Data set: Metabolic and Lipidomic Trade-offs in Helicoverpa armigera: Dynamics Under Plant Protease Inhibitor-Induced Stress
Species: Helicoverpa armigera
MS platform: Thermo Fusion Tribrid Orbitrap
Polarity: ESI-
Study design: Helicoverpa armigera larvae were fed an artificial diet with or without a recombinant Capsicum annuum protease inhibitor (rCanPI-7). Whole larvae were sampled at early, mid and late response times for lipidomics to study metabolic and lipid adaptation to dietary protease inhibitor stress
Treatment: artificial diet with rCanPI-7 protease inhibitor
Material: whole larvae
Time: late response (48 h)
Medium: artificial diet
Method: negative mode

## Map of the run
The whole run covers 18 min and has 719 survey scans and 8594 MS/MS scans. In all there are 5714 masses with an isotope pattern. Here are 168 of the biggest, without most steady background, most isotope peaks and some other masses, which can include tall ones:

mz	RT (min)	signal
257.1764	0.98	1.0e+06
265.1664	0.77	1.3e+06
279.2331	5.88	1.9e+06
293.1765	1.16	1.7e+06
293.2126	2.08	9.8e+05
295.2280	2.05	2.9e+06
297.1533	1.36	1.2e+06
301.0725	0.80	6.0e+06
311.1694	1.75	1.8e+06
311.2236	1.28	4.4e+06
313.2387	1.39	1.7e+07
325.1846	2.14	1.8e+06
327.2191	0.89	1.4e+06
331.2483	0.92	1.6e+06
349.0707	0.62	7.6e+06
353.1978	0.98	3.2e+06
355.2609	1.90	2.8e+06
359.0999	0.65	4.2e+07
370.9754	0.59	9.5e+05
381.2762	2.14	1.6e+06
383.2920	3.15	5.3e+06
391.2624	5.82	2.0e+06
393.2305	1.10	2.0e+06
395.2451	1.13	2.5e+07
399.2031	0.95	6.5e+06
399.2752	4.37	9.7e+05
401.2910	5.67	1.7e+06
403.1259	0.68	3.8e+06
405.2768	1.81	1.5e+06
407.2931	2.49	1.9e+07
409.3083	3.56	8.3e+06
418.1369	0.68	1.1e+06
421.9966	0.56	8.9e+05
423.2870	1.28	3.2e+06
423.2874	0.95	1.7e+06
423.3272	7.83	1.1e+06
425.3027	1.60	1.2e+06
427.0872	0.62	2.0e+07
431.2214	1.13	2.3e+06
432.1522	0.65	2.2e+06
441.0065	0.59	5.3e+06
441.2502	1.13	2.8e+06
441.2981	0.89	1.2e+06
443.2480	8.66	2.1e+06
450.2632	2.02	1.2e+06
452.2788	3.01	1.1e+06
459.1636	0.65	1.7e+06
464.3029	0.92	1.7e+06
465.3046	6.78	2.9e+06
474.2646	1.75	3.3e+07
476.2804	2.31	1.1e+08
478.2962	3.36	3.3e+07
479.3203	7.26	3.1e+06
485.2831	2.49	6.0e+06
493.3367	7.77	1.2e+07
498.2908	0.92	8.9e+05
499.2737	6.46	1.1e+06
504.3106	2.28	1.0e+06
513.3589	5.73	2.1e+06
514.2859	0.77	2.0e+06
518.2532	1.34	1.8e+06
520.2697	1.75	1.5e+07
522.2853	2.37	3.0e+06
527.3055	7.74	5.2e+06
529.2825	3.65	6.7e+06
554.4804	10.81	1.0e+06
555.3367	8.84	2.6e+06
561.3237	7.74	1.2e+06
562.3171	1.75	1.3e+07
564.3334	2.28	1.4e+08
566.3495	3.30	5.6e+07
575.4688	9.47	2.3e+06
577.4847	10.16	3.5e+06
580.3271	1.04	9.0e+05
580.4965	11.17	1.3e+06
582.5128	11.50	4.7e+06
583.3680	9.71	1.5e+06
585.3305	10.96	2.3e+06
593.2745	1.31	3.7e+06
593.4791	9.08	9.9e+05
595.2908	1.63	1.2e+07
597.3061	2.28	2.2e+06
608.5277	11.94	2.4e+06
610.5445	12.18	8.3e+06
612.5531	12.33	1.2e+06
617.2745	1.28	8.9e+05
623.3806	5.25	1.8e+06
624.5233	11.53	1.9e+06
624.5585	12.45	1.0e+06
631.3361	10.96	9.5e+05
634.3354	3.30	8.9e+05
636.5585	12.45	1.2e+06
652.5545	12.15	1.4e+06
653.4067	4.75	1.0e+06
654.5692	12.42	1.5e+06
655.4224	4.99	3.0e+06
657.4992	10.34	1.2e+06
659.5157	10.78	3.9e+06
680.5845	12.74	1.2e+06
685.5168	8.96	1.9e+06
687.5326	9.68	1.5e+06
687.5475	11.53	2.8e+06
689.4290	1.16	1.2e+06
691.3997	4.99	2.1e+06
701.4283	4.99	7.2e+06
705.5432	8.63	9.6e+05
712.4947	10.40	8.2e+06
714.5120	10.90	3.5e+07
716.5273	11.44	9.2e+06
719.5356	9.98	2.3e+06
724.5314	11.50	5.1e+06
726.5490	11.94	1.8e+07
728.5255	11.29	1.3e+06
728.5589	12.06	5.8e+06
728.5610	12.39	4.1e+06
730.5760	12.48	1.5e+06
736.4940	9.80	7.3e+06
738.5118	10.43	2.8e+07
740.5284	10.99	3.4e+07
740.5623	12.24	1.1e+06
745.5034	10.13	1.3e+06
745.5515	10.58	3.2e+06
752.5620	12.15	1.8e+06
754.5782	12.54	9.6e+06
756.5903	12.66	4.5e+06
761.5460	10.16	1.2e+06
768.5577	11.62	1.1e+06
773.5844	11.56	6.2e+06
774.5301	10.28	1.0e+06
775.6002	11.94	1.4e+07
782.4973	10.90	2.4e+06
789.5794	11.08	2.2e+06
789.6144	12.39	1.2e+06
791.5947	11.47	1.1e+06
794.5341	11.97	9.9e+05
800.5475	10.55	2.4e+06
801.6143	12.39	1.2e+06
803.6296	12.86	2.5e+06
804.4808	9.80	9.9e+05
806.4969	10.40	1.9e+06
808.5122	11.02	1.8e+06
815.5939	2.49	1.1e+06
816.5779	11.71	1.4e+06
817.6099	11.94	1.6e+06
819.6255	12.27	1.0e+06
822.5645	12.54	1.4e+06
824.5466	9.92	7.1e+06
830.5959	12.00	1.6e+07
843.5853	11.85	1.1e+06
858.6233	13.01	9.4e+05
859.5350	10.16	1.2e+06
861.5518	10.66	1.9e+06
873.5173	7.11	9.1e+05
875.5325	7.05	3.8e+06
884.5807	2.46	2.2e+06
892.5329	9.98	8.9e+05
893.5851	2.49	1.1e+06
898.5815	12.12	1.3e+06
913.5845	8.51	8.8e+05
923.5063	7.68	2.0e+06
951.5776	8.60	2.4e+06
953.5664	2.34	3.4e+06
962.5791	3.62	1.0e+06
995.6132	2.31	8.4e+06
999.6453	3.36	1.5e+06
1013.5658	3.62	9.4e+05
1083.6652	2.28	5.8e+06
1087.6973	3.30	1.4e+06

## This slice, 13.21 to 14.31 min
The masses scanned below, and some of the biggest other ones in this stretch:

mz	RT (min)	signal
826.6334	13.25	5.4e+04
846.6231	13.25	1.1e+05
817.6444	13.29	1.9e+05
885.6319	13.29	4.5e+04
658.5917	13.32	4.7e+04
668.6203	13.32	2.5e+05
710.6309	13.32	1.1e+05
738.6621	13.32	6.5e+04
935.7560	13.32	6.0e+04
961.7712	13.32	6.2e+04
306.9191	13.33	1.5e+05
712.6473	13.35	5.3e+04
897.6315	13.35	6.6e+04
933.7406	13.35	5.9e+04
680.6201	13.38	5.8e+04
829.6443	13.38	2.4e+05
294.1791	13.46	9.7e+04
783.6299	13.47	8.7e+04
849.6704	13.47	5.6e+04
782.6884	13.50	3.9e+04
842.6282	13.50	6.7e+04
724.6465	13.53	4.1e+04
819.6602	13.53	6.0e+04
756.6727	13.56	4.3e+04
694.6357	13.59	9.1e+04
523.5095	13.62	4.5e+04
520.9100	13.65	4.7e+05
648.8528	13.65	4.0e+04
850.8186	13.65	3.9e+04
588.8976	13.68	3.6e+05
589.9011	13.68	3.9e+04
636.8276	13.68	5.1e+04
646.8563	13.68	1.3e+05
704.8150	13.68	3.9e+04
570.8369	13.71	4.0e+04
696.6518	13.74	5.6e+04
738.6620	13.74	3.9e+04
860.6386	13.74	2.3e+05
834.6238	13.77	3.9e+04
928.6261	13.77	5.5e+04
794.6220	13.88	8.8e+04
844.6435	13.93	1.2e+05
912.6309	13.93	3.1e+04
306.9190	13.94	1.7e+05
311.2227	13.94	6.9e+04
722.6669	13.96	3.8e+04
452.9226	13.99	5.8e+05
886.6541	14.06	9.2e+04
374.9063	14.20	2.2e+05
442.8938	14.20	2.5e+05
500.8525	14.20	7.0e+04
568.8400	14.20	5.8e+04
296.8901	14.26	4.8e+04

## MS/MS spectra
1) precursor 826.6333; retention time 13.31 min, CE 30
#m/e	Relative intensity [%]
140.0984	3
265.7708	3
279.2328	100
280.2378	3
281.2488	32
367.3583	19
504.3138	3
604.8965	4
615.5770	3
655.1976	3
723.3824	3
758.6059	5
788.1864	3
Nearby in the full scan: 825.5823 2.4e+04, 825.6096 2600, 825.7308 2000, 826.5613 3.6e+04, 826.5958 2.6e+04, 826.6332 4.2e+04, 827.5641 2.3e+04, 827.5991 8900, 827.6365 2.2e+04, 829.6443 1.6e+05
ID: Ion C47H89NO8P-, likely [M-H]- of C47H90NO8P; structure open. Confidence 0.97. Class: Glycerophospholipids.
Peak assignments: m/z 758.6059 C43H85NO7P- (C4H4O lost); m/z 367.3583 C24H47O2-; m/z 281.2488 C18H33O2-; m/z 279.2328 C18H31O2-

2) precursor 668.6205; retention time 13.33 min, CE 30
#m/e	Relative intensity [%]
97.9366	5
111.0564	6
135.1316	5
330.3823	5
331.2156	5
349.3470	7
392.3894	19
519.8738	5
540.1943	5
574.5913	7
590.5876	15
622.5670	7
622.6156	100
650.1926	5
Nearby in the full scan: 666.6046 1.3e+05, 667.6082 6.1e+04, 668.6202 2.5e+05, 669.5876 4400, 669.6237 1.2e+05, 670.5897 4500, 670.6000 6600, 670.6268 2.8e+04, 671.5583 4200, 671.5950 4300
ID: The ion is C41H82NO5-. Confidence 1.00.
Peak assignments: m/z 622.6156 C40H80NO3- (CH2O2 lost); m/z 590.5876 C39H76NO2- (C2H6O3 lost); m/z 574.5913 C39H76NO- (C2H6O4 lost); m/z 392.3894 C26H50NO-; m/z 349.3470 C24H45O-

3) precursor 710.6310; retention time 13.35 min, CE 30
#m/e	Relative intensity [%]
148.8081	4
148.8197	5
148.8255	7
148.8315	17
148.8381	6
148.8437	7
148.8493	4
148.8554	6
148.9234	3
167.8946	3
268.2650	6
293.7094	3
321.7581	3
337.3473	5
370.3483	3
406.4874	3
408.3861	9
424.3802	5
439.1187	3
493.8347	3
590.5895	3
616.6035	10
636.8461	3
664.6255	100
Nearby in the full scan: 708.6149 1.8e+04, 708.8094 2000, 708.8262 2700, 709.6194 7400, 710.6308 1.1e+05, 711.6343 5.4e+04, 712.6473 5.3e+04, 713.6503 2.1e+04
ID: The ion is C43H84NO6-. This scan alone may not settle the call. Confidence 0.97.
Peak assignments: m/z 664.6255 C42H82NO4- (CH2O2 lost); m/z 616.6035 C41H78NO2- (C2H6O4 lost); m/z 424.3802 C26H50NO3-; m/z 408.3861 C26H50NO2-; m/z 337.3473 C23H45O-; m/z 268.2650 C17H34NO-

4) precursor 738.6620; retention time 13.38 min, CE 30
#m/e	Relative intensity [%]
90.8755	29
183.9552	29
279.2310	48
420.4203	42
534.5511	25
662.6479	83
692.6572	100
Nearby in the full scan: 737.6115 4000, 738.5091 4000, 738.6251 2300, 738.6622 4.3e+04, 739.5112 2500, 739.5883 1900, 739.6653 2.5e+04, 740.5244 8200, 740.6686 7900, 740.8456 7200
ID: The ion is C45H88NO6-. Confidence 0.98. Class: Sphingolipids.
Peak assignments: m/z 692.6572 C44H86NO4- (CH2O2 lost); m/z 662.6479 C43H84NO3- (C2H4O3 lost); m/z 420.4203 C28H54NO-

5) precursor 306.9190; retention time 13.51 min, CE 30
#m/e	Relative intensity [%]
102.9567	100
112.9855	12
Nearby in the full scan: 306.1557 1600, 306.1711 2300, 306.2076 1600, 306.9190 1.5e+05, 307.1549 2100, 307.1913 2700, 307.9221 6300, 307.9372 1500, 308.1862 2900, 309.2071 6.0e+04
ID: Reads as salt cluster ion (C4O4ClF6Na2-). Confidence 0.94.

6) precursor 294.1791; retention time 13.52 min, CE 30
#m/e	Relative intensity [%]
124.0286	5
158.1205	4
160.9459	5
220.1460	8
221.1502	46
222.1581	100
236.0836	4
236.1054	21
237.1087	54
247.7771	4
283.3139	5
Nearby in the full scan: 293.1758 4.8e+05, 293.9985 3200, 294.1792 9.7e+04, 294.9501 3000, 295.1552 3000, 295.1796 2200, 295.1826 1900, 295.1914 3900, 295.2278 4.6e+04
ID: The ion is C17H25O4-. What was isolated is the M+1 isotope of that ion.

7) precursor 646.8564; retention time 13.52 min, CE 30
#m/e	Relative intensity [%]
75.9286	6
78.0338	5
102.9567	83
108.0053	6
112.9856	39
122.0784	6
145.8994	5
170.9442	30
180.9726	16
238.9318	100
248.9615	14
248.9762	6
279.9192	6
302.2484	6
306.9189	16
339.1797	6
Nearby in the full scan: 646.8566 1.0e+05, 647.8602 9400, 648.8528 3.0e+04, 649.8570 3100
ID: Reads as inorganic or metal-containing ion. Confidence 0.80.

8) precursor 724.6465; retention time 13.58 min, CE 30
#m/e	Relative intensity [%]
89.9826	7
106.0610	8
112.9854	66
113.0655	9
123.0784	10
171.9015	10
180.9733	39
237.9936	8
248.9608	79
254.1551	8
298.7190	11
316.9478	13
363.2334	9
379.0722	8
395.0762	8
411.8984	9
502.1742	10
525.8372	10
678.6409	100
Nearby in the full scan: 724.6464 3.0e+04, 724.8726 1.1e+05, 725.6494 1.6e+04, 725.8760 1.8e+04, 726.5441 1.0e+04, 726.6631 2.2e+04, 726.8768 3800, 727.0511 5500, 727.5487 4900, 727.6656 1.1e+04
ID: Best ion formula, uncertain: C44H86NO6-. Much of the strong signal is not assigned to this ion. The spectrum may be mixed.

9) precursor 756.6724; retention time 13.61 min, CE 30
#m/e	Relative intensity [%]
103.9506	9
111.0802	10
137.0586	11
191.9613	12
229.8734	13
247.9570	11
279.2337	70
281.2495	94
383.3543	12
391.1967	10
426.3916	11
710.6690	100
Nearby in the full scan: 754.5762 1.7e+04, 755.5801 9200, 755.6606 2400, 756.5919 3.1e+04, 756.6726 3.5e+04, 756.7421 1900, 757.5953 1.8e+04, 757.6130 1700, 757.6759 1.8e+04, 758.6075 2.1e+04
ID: The ion is C45H90NO7-. Confidence 1.00. Class: Sphingolipids.
Peak assignments: m/z 710.6690 C44H88NO5- (CH2O2 lost); m/z 383.3543 C24H47O3-; m/z 281.2495 C18H33O2-; m/z 279.2337 C18H31O2-

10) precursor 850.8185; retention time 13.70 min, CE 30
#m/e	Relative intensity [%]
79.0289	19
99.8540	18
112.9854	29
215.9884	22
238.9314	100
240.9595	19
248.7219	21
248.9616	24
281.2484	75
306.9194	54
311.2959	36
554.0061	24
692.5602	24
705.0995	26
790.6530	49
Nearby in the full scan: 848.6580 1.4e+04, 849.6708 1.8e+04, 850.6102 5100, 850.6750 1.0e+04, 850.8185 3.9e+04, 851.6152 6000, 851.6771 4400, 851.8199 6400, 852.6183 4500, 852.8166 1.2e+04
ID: Reads as salt cluster ion (C12H12O24ClNa12-). Confidence 0.69.

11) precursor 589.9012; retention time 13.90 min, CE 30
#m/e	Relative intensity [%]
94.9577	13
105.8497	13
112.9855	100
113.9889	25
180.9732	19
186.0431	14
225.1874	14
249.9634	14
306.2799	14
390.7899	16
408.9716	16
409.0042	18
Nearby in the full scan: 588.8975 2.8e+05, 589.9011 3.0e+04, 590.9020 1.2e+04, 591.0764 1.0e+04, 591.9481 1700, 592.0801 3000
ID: Reads as inorganic or metal-containing ion. Confidence 0.65.

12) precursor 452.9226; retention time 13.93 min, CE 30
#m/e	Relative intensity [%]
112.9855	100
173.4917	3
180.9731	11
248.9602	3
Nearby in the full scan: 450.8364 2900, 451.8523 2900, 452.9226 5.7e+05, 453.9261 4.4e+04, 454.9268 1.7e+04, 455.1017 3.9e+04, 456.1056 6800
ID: Reads as salt cluster ion (C7H7O14Na6-). Confidence 0.96.

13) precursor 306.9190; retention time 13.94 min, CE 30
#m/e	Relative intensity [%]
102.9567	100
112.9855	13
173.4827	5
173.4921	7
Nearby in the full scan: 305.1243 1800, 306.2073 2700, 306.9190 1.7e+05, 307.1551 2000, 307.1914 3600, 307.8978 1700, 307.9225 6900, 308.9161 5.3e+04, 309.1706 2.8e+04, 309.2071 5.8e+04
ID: Reads as salt cluster ion (C4H4O8ClNa4-). This scan alone may not settle the call. Confidence 0.95.

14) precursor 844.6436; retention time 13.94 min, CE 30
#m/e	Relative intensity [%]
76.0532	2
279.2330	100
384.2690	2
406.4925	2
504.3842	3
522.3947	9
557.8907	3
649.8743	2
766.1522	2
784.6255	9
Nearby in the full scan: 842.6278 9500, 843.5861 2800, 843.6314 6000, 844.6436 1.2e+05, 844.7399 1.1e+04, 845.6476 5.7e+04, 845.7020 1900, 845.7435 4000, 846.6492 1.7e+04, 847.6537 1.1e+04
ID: Probably PC O-38:2, C46H90NO7P, as [M+HCOO]-. Confidence 0.70.
Peak assignments: m/z 784.6255 C45H87NO7P- (C2H4O2 lost); m/z 522.3947 C27H57NO6P-; m/z 279.2330 C18H31O2-

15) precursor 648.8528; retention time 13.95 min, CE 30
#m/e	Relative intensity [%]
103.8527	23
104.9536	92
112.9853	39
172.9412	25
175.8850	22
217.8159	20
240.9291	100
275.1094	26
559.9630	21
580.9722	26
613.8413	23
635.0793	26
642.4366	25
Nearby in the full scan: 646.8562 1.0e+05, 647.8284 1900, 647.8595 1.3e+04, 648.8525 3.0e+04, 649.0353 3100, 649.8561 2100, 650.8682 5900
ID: Reads as inorganic or metal-containing ion. Confidence 0.80.

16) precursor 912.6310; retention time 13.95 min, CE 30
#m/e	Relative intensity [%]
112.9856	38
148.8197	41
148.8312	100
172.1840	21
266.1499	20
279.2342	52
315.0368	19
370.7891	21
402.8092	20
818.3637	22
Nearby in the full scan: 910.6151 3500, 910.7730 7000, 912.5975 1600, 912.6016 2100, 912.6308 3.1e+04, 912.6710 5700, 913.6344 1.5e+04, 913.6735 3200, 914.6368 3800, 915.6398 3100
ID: Elutes with scan 14, and together they fit one molecule, C46H90NO7P, as [M+HCOO]- there and [M+HCOO+HCOONa]- here. So this ion is probably C48H92NNaO11P-.

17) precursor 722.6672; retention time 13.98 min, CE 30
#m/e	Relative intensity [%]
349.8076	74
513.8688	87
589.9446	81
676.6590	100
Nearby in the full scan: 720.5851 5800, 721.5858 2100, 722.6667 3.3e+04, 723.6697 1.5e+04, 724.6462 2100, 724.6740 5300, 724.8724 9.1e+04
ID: Best ion formula, uncertain: C45H88NO5-. Much of the strong signal is not assigned to this ion.

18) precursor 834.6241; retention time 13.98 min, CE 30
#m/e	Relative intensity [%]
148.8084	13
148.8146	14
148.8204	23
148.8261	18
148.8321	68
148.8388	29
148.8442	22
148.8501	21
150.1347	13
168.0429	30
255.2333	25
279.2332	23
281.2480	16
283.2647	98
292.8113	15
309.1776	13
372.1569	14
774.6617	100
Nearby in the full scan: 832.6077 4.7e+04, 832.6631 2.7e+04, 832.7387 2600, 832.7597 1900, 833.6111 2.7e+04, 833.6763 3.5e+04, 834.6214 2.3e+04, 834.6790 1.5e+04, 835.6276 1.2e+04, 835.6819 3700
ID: The ion is C45H89NO10P-. Much of the strong signal is not assigned to this ion.

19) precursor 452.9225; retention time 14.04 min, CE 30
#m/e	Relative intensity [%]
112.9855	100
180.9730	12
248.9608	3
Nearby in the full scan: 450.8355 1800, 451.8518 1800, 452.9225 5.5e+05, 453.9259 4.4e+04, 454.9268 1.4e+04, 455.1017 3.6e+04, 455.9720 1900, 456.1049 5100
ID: Reads as salt cluster ion (C7H7O14Na6-). Confidence 0.96.

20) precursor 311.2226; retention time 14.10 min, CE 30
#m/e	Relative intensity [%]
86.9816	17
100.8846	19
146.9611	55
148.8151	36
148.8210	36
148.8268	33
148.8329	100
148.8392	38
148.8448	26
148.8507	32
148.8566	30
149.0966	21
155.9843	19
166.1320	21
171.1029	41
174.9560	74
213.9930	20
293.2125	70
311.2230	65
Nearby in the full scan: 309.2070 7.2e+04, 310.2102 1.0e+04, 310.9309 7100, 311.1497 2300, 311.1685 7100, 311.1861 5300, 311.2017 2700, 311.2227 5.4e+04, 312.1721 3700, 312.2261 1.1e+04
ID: Best ion formula, uncertain: C18H31O4-. Much of the strong signal is not assigned to this ion.

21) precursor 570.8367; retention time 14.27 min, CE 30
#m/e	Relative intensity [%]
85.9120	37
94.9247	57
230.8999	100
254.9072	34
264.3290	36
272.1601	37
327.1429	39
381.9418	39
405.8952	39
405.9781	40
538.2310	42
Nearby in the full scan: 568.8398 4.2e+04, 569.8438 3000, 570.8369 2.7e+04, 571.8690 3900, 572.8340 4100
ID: Reads as inorganic or metal-containing ion. Confidence 0.65.

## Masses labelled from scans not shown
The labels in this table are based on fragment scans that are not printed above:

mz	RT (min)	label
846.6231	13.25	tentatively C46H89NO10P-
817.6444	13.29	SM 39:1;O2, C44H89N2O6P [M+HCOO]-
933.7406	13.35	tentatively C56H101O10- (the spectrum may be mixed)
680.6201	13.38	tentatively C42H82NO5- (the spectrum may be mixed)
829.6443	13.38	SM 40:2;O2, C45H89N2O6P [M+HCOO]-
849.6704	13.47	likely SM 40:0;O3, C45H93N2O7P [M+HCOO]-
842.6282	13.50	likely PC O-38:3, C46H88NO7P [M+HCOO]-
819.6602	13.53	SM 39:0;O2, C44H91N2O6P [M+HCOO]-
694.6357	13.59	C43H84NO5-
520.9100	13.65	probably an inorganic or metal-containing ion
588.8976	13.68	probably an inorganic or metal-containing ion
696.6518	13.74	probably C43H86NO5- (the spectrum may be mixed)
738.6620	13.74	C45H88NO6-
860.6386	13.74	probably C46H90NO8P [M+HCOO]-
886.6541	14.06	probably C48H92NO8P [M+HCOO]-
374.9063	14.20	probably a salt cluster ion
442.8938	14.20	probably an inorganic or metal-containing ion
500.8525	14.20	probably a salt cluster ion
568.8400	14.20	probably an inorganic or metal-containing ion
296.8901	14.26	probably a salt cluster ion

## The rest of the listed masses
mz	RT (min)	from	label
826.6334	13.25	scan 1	probably C47H90NO8P [M-H]-
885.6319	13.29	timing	probably [M+HCOO+HCOONa]- of the molecule that gives 817.6444 (SM 39:1;O2)
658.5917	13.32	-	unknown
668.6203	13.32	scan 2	C41H82NO5-
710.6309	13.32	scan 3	probably C43H84NO6-
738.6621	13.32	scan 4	C45H88NO6-
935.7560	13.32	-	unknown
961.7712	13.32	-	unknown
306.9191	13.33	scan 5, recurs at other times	probably a salt cluster ion (perhaps background, or a peak's tail)
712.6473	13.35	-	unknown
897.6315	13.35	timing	probably [M+HCOO+HCOONa]- of the molecule that gives 829.6443 (SM 40:2;O2)
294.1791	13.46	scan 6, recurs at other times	perhaps an isotope peak of C17H25O4- (perhaps background, or a peak's tail)
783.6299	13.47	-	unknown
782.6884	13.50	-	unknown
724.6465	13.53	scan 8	tentatively C44H86NO6- (the spectrum may be mixed)
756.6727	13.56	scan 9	C45H90NO7-
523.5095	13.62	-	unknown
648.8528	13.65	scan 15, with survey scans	probably an isotope peak of 646.8563
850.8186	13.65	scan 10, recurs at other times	probably a salt cluster ion (perhaps background, or a peak's tail)
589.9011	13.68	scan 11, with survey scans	probably an isotope peak of 588.8976
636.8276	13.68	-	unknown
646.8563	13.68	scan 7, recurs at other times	probably an inorganic or metal-containing ion (perhaps background, or a peak's tail)
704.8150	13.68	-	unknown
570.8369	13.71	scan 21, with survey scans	probably an isotope peak of 568.8400
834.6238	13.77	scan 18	probably C45H89NO10P- (the spectrum may be mixed)
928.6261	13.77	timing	probably [M+HCOO+HCOONa]- of the molecule that gives 860.6386 (C46H90NO8P)
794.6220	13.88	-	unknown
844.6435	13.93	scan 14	likely PC O-38:2, C46H90NO7P [M+HCOO]-
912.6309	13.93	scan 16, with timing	probably [M+HCOO+HCOONa]- of the molecule that gives 844.6435 (likely PC O-38:2)
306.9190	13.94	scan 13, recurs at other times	probably a salt cluster ion (perhaps background, or a peak's tail)
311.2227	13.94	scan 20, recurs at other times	tentatively C18H31O4- (the spectrum may be mixed) (perhaps background, or a peak's tail)
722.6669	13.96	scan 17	tentatively C45H88NO5- (the spectrum may be mixed)
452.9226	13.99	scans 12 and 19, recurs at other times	probably a salt cluster ion (perhaps background, or a peak's tail)

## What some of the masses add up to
- At 13.29 min, 2 masses probably come from one molecule, SM 39:1;O2 (C44H89N2O6P): 817.6444 [M+HCOO]- and 885.6319 [M+HCOO+HCOONa]-.
- At 13.38 min, 2 masses probably come from one molecule, SM 40:2;O2 (C45H89N2O6P): 829.6443 [M+HCOO]- and 897.6315 [M+HCOO+HCOONa]-.
- At 13.74 min, 2 masses probably come from one molecule, C46H90NO8P: 860.6386 [M+HCOO]- and 928.6261 [M+HCOO+HCOONa]-.
- At 13.93 min, 2 masses probably come from one molecule, likely PC O-38:2 (C46H90NO7P): 844.6435 [M+HCOO]- and 912.6309 [M+HCOO+HCOONa]-.